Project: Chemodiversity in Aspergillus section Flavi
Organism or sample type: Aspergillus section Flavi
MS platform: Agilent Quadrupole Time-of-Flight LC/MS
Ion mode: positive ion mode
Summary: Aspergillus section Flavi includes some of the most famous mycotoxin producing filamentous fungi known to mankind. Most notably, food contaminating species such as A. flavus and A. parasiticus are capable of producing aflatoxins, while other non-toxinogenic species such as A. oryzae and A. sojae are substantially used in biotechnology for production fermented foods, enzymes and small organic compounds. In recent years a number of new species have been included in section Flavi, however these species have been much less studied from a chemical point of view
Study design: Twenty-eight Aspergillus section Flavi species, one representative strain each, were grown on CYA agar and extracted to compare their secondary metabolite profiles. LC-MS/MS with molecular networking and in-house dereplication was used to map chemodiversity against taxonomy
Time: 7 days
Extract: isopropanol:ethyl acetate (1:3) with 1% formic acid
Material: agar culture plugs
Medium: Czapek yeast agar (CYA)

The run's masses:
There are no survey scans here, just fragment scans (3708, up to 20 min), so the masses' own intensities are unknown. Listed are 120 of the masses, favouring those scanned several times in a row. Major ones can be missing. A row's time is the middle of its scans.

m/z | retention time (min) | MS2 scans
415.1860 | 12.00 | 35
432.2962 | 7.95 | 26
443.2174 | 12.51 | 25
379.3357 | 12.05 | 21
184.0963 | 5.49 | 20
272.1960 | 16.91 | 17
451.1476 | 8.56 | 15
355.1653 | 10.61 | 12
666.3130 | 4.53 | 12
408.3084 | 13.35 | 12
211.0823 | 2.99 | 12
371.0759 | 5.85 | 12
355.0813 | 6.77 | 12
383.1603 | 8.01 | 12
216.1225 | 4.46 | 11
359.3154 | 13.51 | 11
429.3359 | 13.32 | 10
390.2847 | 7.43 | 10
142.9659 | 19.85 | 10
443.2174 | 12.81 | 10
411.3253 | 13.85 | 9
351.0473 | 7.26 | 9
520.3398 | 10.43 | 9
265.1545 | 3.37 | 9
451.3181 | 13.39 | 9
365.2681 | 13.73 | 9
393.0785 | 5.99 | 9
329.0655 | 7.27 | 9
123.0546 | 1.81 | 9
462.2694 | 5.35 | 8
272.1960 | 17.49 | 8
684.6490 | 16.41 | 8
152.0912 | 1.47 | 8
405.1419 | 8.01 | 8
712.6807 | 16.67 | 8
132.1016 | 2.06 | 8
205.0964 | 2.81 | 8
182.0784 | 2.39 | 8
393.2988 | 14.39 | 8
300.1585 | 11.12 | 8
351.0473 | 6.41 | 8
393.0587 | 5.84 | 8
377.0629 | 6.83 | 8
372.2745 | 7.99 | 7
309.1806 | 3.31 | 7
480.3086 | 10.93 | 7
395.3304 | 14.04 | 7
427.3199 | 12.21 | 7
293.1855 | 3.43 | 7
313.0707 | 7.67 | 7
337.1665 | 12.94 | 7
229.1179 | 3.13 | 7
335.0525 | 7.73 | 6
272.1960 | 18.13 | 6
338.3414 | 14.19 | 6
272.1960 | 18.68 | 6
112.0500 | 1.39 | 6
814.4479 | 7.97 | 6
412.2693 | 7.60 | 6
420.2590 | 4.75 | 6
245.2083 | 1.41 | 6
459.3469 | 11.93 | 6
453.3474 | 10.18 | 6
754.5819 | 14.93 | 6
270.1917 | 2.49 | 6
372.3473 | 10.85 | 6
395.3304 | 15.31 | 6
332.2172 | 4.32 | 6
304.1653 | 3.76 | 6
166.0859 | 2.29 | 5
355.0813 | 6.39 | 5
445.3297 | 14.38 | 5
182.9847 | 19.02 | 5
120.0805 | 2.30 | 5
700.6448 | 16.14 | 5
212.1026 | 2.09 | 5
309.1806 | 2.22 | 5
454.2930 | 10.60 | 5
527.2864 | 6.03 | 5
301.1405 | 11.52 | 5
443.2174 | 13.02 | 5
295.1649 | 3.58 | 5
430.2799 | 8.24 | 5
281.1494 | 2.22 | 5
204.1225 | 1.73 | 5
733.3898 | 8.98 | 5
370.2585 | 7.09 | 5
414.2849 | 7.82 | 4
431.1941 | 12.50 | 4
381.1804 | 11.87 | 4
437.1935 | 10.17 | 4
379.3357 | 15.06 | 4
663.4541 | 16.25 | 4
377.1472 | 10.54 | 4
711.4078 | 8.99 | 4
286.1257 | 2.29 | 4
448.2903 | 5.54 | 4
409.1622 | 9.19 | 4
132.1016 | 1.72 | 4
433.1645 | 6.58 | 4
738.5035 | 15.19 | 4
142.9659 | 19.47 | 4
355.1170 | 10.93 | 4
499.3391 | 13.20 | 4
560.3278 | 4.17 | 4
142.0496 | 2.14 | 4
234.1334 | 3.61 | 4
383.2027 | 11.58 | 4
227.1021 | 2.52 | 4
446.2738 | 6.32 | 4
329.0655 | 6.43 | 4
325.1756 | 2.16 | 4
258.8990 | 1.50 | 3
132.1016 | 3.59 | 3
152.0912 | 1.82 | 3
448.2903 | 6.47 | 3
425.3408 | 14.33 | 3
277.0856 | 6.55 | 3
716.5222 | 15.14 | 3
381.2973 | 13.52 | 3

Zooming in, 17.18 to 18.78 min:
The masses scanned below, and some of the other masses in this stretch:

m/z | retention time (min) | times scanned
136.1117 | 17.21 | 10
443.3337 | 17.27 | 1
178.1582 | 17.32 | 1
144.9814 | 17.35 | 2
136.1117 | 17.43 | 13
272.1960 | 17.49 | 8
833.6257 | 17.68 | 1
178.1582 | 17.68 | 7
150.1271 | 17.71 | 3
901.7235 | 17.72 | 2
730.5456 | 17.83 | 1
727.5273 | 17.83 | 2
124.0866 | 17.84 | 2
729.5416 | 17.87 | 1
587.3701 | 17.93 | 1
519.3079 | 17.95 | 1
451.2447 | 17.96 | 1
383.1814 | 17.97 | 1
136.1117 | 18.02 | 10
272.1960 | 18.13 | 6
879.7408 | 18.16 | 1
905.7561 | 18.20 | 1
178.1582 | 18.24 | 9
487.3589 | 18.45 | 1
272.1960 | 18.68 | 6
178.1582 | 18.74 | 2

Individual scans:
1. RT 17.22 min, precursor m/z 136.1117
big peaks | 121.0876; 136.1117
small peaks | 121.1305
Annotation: Composition C9H14N+; not identified further. This scan alone may not settle the call. Confidence 0.98.

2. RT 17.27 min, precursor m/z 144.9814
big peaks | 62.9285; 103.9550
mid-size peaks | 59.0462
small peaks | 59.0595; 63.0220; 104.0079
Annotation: Reads as inorganic or metal-containing ion. Confidence 0.80.

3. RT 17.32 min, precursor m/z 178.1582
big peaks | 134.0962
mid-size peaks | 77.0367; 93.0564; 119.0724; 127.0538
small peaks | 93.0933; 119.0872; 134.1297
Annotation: Likely formula C12H19N ([M+H]+, ion C12H20N+). Confidence 0.78.

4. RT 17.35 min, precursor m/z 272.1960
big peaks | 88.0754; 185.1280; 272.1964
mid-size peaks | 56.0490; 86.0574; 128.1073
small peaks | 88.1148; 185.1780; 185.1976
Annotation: Formula candidates: C13H26N3O3+ 0.62. The first would be C13H25N3O3 as [M+H]+. Under C13H26N3O3+: peaks explained: 185.1280 C9H17N2O2+, 88.0754 C4H10NO+.

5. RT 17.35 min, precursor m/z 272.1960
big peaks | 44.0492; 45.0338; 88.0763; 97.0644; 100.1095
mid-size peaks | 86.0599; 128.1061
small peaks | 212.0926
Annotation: Formula candidates: C13H26N3O3+ 0.66. The first would be C13H25N3O3 as [M+H]+. Under C13H26N3O3+: fragment formulas: 97.0644 C6H9O+, 88.0763 C4H10NO+, 45.0338 C2H5O+, 44.0492 C2H6N+.

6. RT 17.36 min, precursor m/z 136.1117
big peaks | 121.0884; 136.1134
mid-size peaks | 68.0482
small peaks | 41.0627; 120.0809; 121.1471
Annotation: Precursor loses C5H8 to 68.0482. Fragments with one fitting formula: 120.0809 C8H10N+. Formula candidates: C9H14N+ 0.70. The first would be C9H13N as [M+H]+.

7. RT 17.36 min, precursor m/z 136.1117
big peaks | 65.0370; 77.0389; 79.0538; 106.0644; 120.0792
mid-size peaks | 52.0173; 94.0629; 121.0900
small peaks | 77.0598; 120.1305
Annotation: Precursor loses C3H9N to 77.0389. Composition C9H14N+; not identified further. This scan alone may not settle the call. Confidence 0.98.

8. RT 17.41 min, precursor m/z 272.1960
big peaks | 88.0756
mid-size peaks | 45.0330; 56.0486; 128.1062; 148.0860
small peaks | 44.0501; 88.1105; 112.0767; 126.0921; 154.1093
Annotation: Formula candidates: C13H26N3O3+ 0.68. The first would be C13H25N3O3 as [M+H]+. Under C13H26N3O3+: fragments: 148.0860 C8H10N3+, 128.1062 C7H14NO+, 88.0756 C4H10NO+, 56.0486 C3H6N+.

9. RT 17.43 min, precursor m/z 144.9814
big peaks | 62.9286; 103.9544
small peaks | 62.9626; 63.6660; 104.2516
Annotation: Reads as inorganic or metal-containing ion. Confidence 0.80.

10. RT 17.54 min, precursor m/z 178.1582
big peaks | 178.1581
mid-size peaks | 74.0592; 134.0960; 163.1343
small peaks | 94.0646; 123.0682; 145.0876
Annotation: Fragments: 134.0960 C9H12N+, 94.0646 C6H8N+. Likely formula C12H19N ([M+H]+, ion C12H20N+). Confidence 0.79.
Possible structures for C12H19N [M+H]+ (probability): 2-methyl-7-propan-2-yl-4,5,6,7-tetrahydro-3H-indole, CC1=NC2=C(CCCC2C(C)C)C1 0.14; something else 0.86

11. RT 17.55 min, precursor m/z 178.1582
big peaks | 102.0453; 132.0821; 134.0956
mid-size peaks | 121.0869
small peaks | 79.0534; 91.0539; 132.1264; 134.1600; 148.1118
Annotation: Assigned ions: 148.1118 C10H14N+, 134.0956 C9H12N+, 91.0539 C7H7+, 79.0534 C6H7+. Likely formula C12H19N ([M+H]+, ion C12H20N+). Confidence 0.74.
Possible structures (probability): 5-ethyl-N-methyl-2-propan-2-ylaniline, CCc1ccc(C(C)C)c(NC)c1 as [M+H]+ 0.12; triethyl(phenyl)azanium, CC[N+](CC)(CC)c1ccccc1 as [M]+ 0.04; 4-methyl-2,6-dipropylpyridine, CCCc1cc(C)cc(CCC)n1 as [M+H]+ 0.04; something else 0.80

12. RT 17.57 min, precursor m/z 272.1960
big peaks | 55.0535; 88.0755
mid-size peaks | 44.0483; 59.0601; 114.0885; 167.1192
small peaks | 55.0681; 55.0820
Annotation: Fragments with one fitting formula: 88.0755 C4H10NO+, 59.0601 C2H7N2+, 55.0535 C4H7+. Formula candidates: C13H26N3O3+ 0.28.

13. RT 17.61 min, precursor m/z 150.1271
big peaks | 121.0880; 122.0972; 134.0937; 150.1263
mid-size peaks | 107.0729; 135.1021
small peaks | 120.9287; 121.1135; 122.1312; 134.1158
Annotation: Ion formula probably C10H16N+. This scan alone may not settle the call. Confidence 0.88.

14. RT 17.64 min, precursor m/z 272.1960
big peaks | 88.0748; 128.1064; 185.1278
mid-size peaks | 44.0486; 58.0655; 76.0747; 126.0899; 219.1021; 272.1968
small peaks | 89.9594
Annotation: Formula candidates: C13H26N3O3+ 0.70. The first would be C13H25N3O3 as [M+H]+. Under C13H26N3O3+: assigned ions: 185.1278 C9H17N2O2+, 128.1064 C7H14NO+, 88.0748 C4H10NO+, 76.0747 C3H10NO+, 58.0655 C3H8N+, 44.0486 C2H6N+.

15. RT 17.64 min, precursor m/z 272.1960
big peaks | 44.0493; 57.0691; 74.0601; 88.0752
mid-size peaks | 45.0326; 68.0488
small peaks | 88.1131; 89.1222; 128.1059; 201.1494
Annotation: Formula candidates: C13H26N3O3+ 0.72. The first would be C13H25N3O3 as [M+H]+. Under C13H26N3O3+: fragment formulas: 88.0752 C4H10NO+, 74.0601 C3H8NO+, 68.0488 C4H6N+, 57.0691 C4H9+, 45.0326 C2H5O+, 44.0493 C2H6N+.

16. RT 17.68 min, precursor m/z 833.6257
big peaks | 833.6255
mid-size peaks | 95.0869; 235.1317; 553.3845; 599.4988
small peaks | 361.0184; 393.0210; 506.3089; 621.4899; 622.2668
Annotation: Ion formula probably C51H86NaO7+. This scan alone may not settle the call. Confidence 0.71.
Possible structures for C51H86O7 [M+Na]+ (probability): CCC=CCC1C(O)CCC1CC(=O)OCC(COC(=O)CCCCCCCC=CCC=CCCCCC)OC(=O)CCCCCCCC=CCC=CCCCCC 0.16; CCC=CCC1C(O)CCC1CC(=O)OC(COC(=O)CCCCCCCC=CCC=CCCCCC)COC(=O)CCCCCCCC=CCC=CCCCCC 0.06; something else 0.78

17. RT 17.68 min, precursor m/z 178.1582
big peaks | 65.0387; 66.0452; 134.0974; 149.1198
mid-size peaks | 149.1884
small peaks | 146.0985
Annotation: Likely formula C12H19N ([M+H]+, ion C12H20N+).

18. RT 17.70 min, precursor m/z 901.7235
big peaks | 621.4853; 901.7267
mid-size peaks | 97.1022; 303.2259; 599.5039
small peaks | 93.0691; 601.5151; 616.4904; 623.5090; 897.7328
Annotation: Peaks explained: 599.5039 C39H67O4+, 93.0691 C7H9+. Ion formula probably C57H98NaO6+.

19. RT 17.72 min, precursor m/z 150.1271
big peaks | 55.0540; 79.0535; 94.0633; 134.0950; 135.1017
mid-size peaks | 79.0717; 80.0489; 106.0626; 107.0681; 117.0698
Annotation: Peaks explained: 80.0489 C5H6N+, 79.0535 C6H7+, 55.0540 C4H7+. Composition C10H16N+; not identified further.

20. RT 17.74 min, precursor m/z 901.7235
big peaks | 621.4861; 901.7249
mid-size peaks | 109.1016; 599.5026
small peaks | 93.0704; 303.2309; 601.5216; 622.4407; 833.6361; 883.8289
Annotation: Fragments: 303.2309 C20H31O2+, 109.1016 C8H13+, 93.0704 C7H9+. Ion formula probably C57H98NaO6+. Confidence 0.60.

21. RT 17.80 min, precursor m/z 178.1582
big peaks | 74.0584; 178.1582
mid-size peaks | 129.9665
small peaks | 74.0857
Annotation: Ion formula probably C12H20N+. This scan alone may not settle the call.

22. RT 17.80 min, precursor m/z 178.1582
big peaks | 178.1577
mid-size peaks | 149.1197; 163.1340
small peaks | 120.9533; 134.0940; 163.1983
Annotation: Likely formula C12H19N ([M+H]+, ion C12H20N+).

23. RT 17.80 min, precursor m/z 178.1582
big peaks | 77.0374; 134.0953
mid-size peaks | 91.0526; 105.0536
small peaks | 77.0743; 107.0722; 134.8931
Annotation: Fragment formulas: 134.0953 C9H12N+, 77.0374 C6H5+. Likely formula C12H19N ([M+H]+, ion C12H20N+). Confidence 0.80.

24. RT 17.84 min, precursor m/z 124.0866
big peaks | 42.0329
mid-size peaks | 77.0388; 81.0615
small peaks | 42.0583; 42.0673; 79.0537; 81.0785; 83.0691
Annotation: Likely formula C6H9N3 ([M+H]+, ion C6H10N3+). This scan alone may not settle the call. Confidence 0.92.
Possible structures for C6H9N3 [M+H]+ (probability): 3,3'-Iminobispropanenitrile, N#CCCNCCC#N 0.32; 2,4,6-trimethyl-1,3,5-triazine, Cc1nc(C)nc(C)n1 0.21; something else 0.47

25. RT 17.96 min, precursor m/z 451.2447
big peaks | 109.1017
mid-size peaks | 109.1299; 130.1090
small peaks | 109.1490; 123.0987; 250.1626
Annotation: Ion formula probably C26H36NaO5+. This scan alone may not settle the call. Confidence 0.69.
Possible structures for C26H36O5 [M+Na]+ (probability): Dicirenone, CC(C)OC(=O)C1CC2=CC(=O)CCC2(C)C2CCC3(C)C(CCC34CCC(=O)O4)C12 0.13; something else 0.87

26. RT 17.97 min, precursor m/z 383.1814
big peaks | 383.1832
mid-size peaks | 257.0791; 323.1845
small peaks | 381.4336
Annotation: Ion formula probably C21H28NaO5+. Confidence 0.71.

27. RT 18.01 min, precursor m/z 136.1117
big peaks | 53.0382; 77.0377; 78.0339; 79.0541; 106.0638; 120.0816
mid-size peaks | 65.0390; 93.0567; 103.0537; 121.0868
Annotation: Precursor loses C3H9N to 77.0377. Assigned product ions: 79.0541 C6H7+, 78.0339 C5H4N+, 77.0377 C6H5+, 53.0382 C4H5+. Composition C9H14N+; not identified further. Confidence 1.00.

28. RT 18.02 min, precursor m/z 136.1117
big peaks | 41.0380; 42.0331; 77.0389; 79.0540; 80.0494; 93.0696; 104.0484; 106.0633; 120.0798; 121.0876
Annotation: Precursor loses C4H8 to 80.0494, C3H9N to 77.0389. Composition C9H14N+; not identified further. Confidence 0.99.

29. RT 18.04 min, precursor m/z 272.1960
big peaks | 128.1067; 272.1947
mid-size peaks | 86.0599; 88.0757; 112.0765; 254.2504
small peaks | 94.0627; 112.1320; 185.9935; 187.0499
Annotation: Fragments with one fitting formula: 88.0757 C4H10NO+, 86.0599 C4H8NO+.

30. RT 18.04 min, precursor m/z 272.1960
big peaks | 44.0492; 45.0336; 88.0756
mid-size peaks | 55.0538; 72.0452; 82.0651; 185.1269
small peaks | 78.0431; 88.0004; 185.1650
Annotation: Formula candidates: C13H26N3O3+ 0.68. The first would be C13H25N3O3 as [M+H]+. Under C13H26N3O3+: assigned product ions: 88.0756 C4H10NO+, 45.0336 C2H5O+, 44.0492 C2H6N+.

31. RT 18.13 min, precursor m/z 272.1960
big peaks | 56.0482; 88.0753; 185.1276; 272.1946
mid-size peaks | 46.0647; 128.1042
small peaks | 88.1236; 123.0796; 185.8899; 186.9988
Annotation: Fragments with one fitting formula: 88.0753 C4H10NO+, 46.0647 C2H8N+.

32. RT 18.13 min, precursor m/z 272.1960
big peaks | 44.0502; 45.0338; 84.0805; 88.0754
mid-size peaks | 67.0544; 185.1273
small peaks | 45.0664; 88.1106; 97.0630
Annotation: Formula candidates: C13H26N3O3+ 0.70. The first would be C13H25N3O3 as [M+H]+. Under C13H26N3O3+: assigned ions: 88.0754 C4H10NO+, 44.0502 C2H6N+.

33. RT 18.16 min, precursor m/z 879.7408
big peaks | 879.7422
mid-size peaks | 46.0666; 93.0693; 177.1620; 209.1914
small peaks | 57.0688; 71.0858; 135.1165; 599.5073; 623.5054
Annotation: Assigned product ions: 135.1165 C10H15+, 93.0693 C7H9+. Likely formula C57H98O6 ([M+H]+, ion C57H99O6+).

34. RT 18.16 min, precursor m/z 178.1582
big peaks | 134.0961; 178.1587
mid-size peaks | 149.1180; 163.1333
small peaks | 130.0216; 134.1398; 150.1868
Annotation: Likely formula C12H19N ([M+H]+, ion C12H20N+). This scan alone may not settle the call. Confidence 0.83.

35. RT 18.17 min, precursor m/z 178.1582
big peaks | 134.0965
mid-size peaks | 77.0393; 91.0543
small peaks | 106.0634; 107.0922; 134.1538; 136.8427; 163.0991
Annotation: Assigned product ions: 134.0965 C9H12N+, 91.0543 C7H7+, 77.0393 C6H5+. Likely formula C12H19N ([M+H]+, ion C12H20N+). Confidence 0.81.

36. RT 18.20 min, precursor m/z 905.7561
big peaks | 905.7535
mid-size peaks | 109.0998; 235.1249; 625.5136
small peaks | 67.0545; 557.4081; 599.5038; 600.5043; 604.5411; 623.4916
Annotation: Ion formula probably C57H102NaO6+.

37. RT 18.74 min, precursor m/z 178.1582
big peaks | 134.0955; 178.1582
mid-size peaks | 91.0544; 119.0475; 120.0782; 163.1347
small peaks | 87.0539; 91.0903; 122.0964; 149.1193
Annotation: Assigned product ions: 134.0955 C9H12N+, 122.0964 C8H12N+, 91.0544 C7H7+. Likely formula C12H19N ([M+H]+, ion C12H20N+). Confidence 0.95.
Possible structures for C12H19N [M+H]+ (probability): [2,6-di(propan-2-yl)cyclohexa-2,5-dien-1-ylidene]azanide, CC(C)C1=CCC=C(C(C)C)C1=N 0.14; 5-ethyl-N-methyl-2-propan-2-ylaniline, CCc1ccc(C(C)C)c(NC)c1 0.07; something else 0.79

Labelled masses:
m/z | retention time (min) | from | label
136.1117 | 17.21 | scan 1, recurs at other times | probably C9H14N+ (perhaps background, or a peak's tail)
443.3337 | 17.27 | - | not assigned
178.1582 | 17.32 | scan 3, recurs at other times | probably C12H19N [M+H]+ (perhaps background, or a peak's tail)
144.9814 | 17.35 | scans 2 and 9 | probably an inorganic or metal-containing ion
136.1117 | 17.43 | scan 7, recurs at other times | probably C9H14N+ (perhaps background, or a peak's tail)
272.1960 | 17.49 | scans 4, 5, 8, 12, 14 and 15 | not assigned
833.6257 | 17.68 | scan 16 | tentatively C51H86NaO7+
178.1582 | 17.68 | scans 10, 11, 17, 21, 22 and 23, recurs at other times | probably C12H19N [M+H]+ (perhaps background, or a peak's tail)
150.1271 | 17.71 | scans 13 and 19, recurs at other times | tentatively C10H16N+ (perhaps background, or a peak's tail)
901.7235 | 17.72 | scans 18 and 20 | tentatively C57H98NaO6+
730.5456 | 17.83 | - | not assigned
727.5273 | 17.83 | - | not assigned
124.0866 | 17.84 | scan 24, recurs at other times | probably C6H9N3 [M+H]+ (perhaps background, or a peak's tail)
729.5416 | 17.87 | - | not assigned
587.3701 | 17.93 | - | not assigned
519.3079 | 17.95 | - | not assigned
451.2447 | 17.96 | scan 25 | tentatively C26H36NaO5+
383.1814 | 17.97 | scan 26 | tentatively C21H28NaO5+
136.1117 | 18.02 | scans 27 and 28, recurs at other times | C9H14N+ (perhaps background, or a peak's tail)
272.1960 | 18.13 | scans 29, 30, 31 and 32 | not assigned
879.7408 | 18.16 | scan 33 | probably C57H98O6 [M+H]+
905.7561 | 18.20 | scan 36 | tentatively C57H102NaO6+
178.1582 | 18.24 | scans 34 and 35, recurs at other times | probably C12H19N [M+H]+ (perhaps background, or a peak's tail)
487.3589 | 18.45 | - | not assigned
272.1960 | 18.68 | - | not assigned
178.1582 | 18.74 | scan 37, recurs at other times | probably C12H19N [M+H]+ (perhaps background, or a peak's tail)